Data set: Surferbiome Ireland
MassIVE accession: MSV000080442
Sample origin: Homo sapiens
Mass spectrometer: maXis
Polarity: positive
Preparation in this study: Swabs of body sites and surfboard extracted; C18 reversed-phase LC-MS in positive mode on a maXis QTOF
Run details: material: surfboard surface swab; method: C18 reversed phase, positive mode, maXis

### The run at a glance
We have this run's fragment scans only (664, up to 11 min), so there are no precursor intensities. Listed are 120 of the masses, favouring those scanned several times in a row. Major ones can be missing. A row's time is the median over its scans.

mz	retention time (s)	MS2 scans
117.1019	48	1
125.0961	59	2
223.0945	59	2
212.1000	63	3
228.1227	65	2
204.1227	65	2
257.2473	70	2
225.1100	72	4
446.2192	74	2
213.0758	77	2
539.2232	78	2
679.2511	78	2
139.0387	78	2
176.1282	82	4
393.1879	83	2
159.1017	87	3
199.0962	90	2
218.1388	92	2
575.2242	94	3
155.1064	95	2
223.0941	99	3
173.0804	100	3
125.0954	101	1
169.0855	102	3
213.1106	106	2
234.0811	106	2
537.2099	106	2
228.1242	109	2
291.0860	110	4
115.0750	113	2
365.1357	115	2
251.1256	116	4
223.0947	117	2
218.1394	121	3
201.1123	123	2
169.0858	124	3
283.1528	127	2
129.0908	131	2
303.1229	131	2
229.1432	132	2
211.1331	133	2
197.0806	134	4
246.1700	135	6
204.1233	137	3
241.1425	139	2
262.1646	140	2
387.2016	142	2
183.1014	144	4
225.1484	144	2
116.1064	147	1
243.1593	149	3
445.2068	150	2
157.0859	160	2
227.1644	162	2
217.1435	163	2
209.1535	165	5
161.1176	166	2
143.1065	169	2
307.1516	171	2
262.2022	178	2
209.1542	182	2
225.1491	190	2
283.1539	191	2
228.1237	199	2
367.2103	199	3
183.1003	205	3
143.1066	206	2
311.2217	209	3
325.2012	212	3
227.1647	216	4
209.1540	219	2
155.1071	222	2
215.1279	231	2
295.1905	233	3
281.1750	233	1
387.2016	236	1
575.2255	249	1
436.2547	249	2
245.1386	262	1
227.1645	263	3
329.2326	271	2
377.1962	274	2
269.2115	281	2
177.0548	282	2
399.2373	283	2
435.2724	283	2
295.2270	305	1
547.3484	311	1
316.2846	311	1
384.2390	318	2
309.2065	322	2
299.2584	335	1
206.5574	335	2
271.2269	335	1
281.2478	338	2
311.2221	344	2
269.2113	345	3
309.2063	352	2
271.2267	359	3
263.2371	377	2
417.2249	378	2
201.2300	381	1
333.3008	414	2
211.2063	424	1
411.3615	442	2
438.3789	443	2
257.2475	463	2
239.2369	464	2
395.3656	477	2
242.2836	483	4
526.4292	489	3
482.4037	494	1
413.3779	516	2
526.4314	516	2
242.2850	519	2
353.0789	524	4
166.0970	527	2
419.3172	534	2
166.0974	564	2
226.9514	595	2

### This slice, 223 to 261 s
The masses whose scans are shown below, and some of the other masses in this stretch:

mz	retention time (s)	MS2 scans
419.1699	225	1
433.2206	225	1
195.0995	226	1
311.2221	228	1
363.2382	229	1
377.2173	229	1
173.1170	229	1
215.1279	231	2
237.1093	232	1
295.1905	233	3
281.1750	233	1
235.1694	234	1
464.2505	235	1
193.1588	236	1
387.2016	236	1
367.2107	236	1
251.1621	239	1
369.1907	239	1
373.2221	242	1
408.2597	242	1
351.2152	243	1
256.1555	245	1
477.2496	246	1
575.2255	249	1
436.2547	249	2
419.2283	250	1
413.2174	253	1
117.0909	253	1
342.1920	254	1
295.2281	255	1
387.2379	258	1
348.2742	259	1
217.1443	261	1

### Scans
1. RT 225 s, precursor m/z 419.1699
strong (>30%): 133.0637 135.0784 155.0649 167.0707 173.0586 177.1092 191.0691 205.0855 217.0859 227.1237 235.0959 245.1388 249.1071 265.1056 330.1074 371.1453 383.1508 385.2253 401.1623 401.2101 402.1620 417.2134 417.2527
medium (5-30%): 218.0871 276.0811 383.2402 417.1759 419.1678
The ion is C22H27O8+.

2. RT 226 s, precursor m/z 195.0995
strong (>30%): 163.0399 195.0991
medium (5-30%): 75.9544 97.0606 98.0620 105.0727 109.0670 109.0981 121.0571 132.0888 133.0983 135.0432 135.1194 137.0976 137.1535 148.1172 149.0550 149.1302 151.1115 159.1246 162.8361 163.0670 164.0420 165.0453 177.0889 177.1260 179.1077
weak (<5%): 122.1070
Best ion formula, uncertain: C9H16NaO3+. A better scan would help confirm this.

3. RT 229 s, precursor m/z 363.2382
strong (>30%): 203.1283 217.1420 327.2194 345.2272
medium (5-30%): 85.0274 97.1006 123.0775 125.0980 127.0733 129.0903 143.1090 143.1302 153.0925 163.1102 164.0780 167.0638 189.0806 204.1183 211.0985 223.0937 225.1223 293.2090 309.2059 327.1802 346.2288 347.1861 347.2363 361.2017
Mass differences fit H2O to 345.2272, 3 H2O to 309.2059. Low-mass fragments fit 97.1006 C7H13+. Formula: undetermined. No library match.

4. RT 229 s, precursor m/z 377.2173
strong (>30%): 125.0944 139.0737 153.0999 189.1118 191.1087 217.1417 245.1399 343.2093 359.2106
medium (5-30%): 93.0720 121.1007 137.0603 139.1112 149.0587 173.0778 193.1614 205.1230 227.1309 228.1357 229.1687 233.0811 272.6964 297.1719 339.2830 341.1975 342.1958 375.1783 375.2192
Best ion formula, uncertain: C18H33O8+. A better scan would help confirm this.

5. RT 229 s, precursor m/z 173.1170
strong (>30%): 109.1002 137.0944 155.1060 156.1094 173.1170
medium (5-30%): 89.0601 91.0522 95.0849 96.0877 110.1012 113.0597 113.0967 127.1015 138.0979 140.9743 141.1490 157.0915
The ion is C9H17O3+. A better scan would help confirm this.

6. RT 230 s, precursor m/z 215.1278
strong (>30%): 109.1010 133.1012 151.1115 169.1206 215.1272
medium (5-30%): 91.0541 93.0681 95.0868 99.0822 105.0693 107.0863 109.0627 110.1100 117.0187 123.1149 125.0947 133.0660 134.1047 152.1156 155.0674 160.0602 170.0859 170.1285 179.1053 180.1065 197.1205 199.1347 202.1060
The ion is C11H19O4+.
Peaks: 91.0541 C7H7+; 105.0693 C8H9+; 107.0863 C8H11+ (C3H8O4 lost); 109.1010 C8H13+ (C3H6O4 lost); 117.0187 C4H5O4+ (C7H14 lost); 133.1012 C10H13+; 151.1115 C10H15O+ (CH2O2 + H2O lost); 215.1272 C11H19O4+ precursor

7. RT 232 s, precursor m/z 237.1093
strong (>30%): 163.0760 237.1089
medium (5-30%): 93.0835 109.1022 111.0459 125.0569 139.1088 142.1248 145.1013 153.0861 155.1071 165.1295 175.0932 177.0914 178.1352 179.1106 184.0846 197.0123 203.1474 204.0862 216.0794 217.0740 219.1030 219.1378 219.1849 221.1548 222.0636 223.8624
The ion is C11H18NaO4+. This ion alone may not settle the call. Some main peaks are unassigned, so the spectrum may be mixed.

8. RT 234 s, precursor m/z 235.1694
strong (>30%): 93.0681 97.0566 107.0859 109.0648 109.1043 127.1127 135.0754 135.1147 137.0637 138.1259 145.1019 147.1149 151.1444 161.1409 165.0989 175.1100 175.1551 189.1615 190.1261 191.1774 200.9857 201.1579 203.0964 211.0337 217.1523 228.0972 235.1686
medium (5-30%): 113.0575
Best ion formula, uncertain: C15H23O2+. Some main peaks are unassigned, so the spectrum may be mixed.

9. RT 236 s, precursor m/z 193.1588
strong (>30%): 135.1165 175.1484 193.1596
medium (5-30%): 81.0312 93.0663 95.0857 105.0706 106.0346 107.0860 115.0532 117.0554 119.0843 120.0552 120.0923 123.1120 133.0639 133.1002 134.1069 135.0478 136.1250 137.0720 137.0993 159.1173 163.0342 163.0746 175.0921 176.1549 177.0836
The ion is C13H21O+.

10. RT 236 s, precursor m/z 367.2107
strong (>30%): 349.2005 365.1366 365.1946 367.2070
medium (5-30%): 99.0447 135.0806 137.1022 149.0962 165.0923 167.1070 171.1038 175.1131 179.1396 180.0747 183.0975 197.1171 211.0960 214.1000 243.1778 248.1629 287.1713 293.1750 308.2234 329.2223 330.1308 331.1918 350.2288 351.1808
Mass differences fit H2O to 349.2005. Low-mass fragments fit 99.0447 C5H7O2+. Formula: undetermined. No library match.

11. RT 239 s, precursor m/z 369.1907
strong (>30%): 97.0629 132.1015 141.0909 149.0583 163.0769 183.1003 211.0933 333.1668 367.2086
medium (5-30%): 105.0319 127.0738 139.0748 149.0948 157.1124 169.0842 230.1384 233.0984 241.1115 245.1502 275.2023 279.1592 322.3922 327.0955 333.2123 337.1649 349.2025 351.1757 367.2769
Mass differences fit CH4O to 337.1649, HCl to 333.2123. Formula: undetermined. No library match.

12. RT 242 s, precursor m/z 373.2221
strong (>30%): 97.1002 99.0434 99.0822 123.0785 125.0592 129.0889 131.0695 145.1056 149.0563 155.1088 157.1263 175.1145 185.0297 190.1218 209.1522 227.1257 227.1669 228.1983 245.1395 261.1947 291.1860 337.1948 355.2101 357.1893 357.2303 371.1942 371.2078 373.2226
Best ion formula, uncertain: C19H33O7+. This ion alone may not settle the call. Some main peaks are unassigned, so the spectrum may be mixed.

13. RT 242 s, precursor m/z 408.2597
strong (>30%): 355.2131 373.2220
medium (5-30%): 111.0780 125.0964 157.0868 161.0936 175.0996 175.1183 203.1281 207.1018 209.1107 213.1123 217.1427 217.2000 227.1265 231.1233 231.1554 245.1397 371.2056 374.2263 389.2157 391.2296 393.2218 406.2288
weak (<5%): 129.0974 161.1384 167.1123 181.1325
Best ion formula, uncertain: C19H38NO8+. This ion alone may not settle the call.
Peaks: 125.0964 C8H13O+; 157.0868 C8H13O3+; 203.1281 C10H19O4+; 207.1018 C12H15O3+; 213.1123 C11H17O4+; 217.1427 C11H21O4+ (C8H17NO4 lost); 231.1233 C11H19O5+ (C8H19NO3 lost); 245.1397 C12H21O5+ (C7H17NO3 lost); 355.2131 C19H31O6+ (2 H2O + NH3 lost); 373.2220 C19H33O7+ (H2O + NH3 lost)

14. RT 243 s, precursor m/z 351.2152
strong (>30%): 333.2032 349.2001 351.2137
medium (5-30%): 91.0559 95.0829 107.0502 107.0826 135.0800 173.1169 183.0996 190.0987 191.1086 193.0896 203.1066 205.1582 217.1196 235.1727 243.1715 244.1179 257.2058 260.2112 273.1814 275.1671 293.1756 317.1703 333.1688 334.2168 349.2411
Mass differences fit H2O to 333.2032. Low-mass fragments fit 107.0502 C7H7O+. Formula: undetermined. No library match.

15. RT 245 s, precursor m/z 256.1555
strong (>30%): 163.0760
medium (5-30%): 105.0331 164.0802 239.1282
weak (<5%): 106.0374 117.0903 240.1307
Likely formula C13H18O4 ([M+NH4]+, ion C13H22NO4+). Likely class: Benzene and substituted derivatives.
Peaks: 105.0331 C7H5O+; 163.0760 C10H11O2+; 239.1282 C13H19O4+ (NH3 lost)
Ranked candidates for C13H18O4 [M+NH4]+: 0.28 1-(2-hydroxypropoxy)propan-2-yl benzoate, CC(O)COCC(C)OC(=O)c1ccccc1; 0.09 1-(1-hydroxypropan-2-yloxy)propan-2-yl benzoate, CC(CO)OCC(C)OC(=O)c1ccccc1; 0.07 2-(2-hydroxypropoxy)propyl benzoate, CC(O)COC(C)COC(=O)c1ccccc1; 0.03 2-(1-hydroxypropan-2-yloxy)propyl benzoate, CC(CO)OC(C)COC(=O)c1ccccc1; 0.53 other

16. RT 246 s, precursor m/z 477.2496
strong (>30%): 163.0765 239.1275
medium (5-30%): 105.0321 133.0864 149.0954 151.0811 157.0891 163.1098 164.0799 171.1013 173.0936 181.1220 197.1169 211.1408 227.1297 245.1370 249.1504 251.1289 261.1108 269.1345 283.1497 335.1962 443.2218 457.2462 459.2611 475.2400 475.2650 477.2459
Elutes with scan 15, and together they fit one molecule, C13H18O4, as [M+NH4]+ there and [2M+H]+ here. The ion is then C26H37O8+.

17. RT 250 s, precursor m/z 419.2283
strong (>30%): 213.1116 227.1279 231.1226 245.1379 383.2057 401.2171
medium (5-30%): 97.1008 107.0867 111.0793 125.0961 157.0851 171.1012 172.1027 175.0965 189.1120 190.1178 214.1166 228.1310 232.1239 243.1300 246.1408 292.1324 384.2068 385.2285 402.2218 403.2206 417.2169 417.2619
Best ion formula, uncertain: C20H35O9+.
Peaks: 97.1008 C7H13+; 125.0961 C8H13O+; 157.0851 C8H13O3+; 171.1012 C9H15O3+; 175.0965 C8H15O4+; 189.1120 C9H17O4+; 213.1116 C11H17O4+; 227.1279 C12H19O4+ (C8H16O5 lost); 231.1226 C11H19O5+ (C9H16O4 lost); 245.1379 C12H21O5+ (C8H14O4 lost); 383.2057 C20H31O7+ (2 H2O lost); 401.2171 C20H33O8+ (H2O lost)

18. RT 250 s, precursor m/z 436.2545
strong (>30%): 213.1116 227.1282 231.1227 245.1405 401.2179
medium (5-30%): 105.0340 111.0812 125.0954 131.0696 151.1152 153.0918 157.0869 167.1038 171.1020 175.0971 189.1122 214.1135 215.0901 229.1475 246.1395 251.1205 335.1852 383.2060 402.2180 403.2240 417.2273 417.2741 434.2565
Best ion formula, uncertain: C20H38NO9+.
Peaks: 105.0340 C7H5O+; 111.0812 C7H11O+; 125.0954 C8H13O+; 131.0696 C6H11O3+; 153.0918 C9H13O2+; 157.0869 C8H13O3+; 171.1020 C9H15O3+; 175.0971 C8H15O4+; 189.1122 C9H17O4+; 213.1116 C11H17O4+; 215.0901 C10H15O5+; 227.1282 C12H19O4+; 231.1227 C11H19O5+; 335.1852 C19H27O5+; 383.2060 C20H31O7+ (2 H2O + NH3 lost); 401.2179 C20H33O8+ (H2O + NH3 lost)

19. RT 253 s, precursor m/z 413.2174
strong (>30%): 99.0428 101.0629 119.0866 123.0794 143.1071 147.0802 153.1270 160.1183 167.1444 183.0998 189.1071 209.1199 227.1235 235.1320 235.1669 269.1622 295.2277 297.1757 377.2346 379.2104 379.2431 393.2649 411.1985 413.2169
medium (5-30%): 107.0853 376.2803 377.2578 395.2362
Best ion formula, uncertain: C21H33O8+. This ion alone may not settle the call. Some main peaks are unassigned, so the spectrum may be mixed.

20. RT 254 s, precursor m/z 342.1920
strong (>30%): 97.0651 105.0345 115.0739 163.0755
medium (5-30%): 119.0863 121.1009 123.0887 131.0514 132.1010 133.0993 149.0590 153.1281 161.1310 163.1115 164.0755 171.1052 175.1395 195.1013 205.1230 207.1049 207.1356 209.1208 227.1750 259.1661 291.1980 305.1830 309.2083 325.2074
Low-mass fragments fit 153.1281 C10H17O+, 121.1009 C9H13+, 119.0863 C9H11+, 97.0651 C6H9O+. Formula: undetermined. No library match.

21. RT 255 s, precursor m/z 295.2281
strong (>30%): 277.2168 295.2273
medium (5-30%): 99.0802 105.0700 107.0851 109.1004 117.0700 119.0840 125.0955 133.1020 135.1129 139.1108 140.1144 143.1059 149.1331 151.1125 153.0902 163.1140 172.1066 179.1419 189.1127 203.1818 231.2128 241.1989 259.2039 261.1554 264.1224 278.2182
The ion is C18H31O3+.
Peaks: 99.0802 C6H11O+ (C12H20O2 lost); 105.0700 C8H9+ (C10H22O3 lost); 107.0851 C8H11+ (C10H20O3 lost); 109.1004 C8H13+ (C10H18O3 lost); 117.0700 C9H9+; 125.0955 C8H13O+ (C10H18O2 lost); 133.1020 C10H13+ (C8H18O3 lost); 139.1108 C9H15O+ (C9H16O2 lost); 143.1059 C8H15O2+ (C10H16O lost); 149.1331 C11H17+ (C7H14O3 lost); 151.1125 C10H15O+ (C8H16O2 lost); 153.0902 C9H13O2+ (C9H18O lost); 179.1419 C12H19O+ (C6H12O2 lost); 277.2168 C18H29O2+ (H2O lost); 295.2273 C18H31O3+ precursor

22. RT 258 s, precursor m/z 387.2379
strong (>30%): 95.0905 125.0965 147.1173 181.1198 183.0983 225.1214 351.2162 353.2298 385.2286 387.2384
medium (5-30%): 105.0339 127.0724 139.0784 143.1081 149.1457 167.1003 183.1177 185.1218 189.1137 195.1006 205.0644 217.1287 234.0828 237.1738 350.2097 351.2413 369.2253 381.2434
Best ion formula, uncertain: C20H35O7+.

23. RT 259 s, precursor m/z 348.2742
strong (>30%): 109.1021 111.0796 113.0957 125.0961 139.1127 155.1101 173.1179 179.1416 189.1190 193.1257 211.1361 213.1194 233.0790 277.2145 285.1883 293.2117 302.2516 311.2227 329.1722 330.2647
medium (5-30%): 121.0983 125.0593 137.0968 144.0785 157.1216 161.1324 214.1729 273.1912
The ion is C18H38NO5+. A better scan would help confirm this.

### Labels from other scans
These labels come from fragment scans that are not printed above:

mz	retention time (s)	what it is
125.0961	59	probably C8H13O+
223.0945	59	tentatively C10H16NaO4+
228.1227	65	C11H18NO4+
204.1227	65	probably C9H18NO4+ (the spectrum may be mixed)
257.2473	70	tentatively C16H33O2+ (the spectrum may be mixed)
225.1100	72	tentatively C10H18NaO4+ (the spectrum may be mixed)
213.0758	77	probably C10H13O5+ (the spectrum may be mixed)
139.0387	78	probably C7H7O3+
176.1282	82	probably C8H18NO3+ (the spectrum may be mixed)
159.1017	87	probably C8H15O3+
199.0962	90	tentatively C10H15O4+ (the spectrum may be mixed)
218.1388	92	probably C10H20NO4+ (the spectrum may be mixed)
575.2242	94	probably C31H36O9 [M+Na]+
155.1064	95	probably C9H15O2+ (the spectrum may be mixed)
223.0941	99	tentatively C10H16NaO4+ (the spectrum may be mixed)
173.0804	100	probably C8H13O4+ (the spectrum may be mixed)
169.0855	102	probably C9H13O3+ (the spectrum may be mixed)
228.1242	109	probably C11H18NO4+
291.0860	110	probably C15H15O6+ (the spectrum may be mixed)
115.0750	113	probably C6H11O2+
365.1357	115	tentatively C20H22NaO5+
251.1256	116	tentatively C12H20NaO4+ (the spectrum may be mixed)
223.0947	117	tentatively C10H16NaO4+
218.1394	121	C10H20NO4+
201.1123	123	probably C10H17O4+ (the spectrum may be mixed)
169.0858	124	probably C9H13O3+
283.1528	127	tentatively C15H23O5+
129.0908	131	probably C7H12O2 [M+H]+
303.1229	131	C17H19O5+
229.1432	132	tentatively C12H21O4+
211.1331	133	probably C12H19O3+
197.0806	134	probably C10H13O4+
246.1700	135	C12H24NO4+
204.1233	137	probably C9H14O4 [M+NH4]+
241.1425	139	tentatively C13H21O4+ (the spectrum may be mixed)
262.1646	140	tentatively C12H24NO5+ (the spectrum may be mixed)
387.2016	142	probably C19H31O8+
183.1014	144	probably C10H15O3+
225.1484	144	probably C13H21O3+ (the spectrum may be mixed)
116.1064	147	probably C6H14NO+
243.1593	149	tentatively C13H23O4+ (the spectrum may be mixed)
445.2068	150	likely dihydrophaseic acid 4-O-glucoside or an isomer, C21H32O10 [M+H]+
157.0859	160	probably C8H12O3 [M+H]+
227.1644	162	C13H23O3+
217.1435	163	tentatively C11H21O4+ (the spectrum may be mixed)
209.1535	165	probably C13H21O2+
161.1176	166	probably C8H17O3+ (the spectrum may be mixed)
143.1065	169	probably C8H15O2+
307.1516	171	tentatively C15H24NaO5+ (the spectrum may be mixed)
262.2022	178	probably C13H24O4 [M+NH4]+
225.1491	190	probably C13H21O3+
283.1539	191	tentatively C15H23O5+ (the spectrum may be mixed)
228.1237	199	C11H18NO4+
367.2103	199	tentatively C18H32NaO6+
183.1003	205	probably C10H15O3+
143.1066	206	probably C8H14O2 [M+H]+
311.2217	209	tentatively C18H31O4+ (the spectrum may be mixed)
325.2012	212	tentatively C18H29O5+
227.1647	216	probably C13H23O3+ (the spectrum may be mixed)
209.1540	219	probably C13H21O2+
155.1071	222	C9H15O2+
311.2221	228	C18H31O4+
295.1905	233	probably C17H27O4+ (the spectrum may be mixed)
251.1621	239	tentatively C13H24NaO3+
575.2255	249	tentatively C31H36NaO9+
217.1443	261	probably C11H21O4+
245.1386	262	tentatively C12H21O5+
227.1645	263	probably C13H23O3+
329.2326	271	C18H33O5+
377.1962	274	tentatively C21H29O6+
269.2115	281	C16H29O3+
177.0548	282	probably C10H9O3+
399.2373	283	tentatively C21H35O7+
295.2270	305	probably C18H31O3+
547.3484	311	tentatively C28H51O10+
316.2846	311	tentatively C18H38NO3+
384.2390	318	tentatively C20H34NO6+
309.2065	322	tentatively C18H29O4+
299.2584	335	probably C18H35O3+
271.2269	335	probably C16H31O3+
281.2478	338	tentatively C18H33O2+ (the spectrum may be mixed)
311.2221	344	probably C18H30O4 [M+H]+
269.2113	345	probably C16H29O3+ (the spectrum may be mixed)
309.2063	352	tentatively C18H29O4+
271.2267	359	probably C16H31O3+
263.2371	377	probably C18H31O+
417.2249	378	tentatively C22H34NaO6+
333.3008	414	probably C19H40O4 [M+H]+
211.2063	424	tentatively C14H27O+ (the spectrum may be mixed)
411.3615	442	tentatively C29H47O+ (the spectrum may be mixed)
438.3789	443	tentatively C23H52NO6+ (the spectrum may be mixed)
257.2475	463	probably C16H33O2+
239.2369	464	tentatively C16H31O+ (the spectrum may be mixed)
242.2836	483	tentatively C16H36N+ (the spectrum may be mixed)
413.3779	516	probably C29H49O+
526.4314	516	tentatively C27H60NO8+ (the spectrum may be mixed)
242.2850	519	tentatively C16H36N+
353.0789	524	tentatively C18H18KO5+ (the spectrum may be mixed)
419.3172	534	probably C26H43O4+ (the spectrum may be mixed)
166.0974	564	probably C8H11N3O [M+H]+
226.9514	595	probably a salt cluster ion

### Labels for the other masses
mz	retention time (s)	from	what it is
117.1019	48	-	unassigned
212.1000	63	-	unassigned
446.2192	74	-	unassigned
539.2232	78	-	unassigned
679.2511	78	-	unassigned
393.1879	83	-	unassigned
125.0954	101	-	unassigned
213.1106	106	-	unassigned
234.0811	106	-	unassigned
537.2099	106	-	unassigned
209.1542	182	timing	probably [M+H-2H2O]+ of the molecule that gives 262.2022 (C13H24O4)
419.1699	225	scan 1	probably C22H27O8+
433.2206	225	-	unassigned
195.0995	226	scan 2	tentatively C9H16NaO3+
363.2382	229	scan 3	unassigned
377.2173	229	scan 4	tentatively C18H33O8+
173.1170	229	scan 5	probably C9H17O3+
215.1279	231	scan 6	C11H19O4+
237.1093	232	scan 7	probably C11H18NaO4+ (the spectrum may be mixed)
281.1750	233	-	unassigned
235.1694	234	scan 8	tentatively C15H23O2+ (the spectrum may be mixed)
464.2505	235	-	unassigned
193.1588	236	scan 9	probably C13H21O+
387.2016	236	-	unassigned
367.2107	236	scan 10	unassigned
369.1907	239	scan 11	unassigned
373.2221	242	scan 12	tentatively C19H33O7+ (the spectrum may be mixed)
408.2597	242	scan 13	tentatively C19H38NO8+
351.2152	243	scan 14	unassigned
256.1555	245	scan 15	probably C13H18O4 [M+NH4]+
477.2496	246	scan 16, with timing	probably [2M+H]+ of the molecule that gives 256.1555 (C13H18O4)
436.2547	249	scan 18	tentatively C20H38NO9+
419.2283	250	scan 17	tentatively C20H35O9+
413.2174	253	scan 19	tentatively C21H33O8+ (the spectrum may be mixed)
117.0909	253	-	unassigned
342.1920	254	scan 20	unassigned
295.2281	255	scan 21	C18H31O3+
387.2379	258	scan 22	tentatively C20H35O7+
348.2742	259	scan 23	probably C18H38NO5+
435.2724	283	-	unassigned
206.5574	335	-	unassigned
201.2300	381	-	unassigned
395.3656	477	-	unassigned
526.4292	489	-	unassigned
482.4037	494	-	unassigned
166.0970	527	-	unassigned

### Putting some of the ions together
- At 178 s, 2 masses probably come from one molecule, C13H24O4: 262.2022 [M+NH4]+ and 209.1542 [M+H-2H2O]+.
- At 245 s, 2 masses probably come from one molecule, C13H18O4: 256.1555 [M+NH4]+ and 477.2496 [2M+H]+.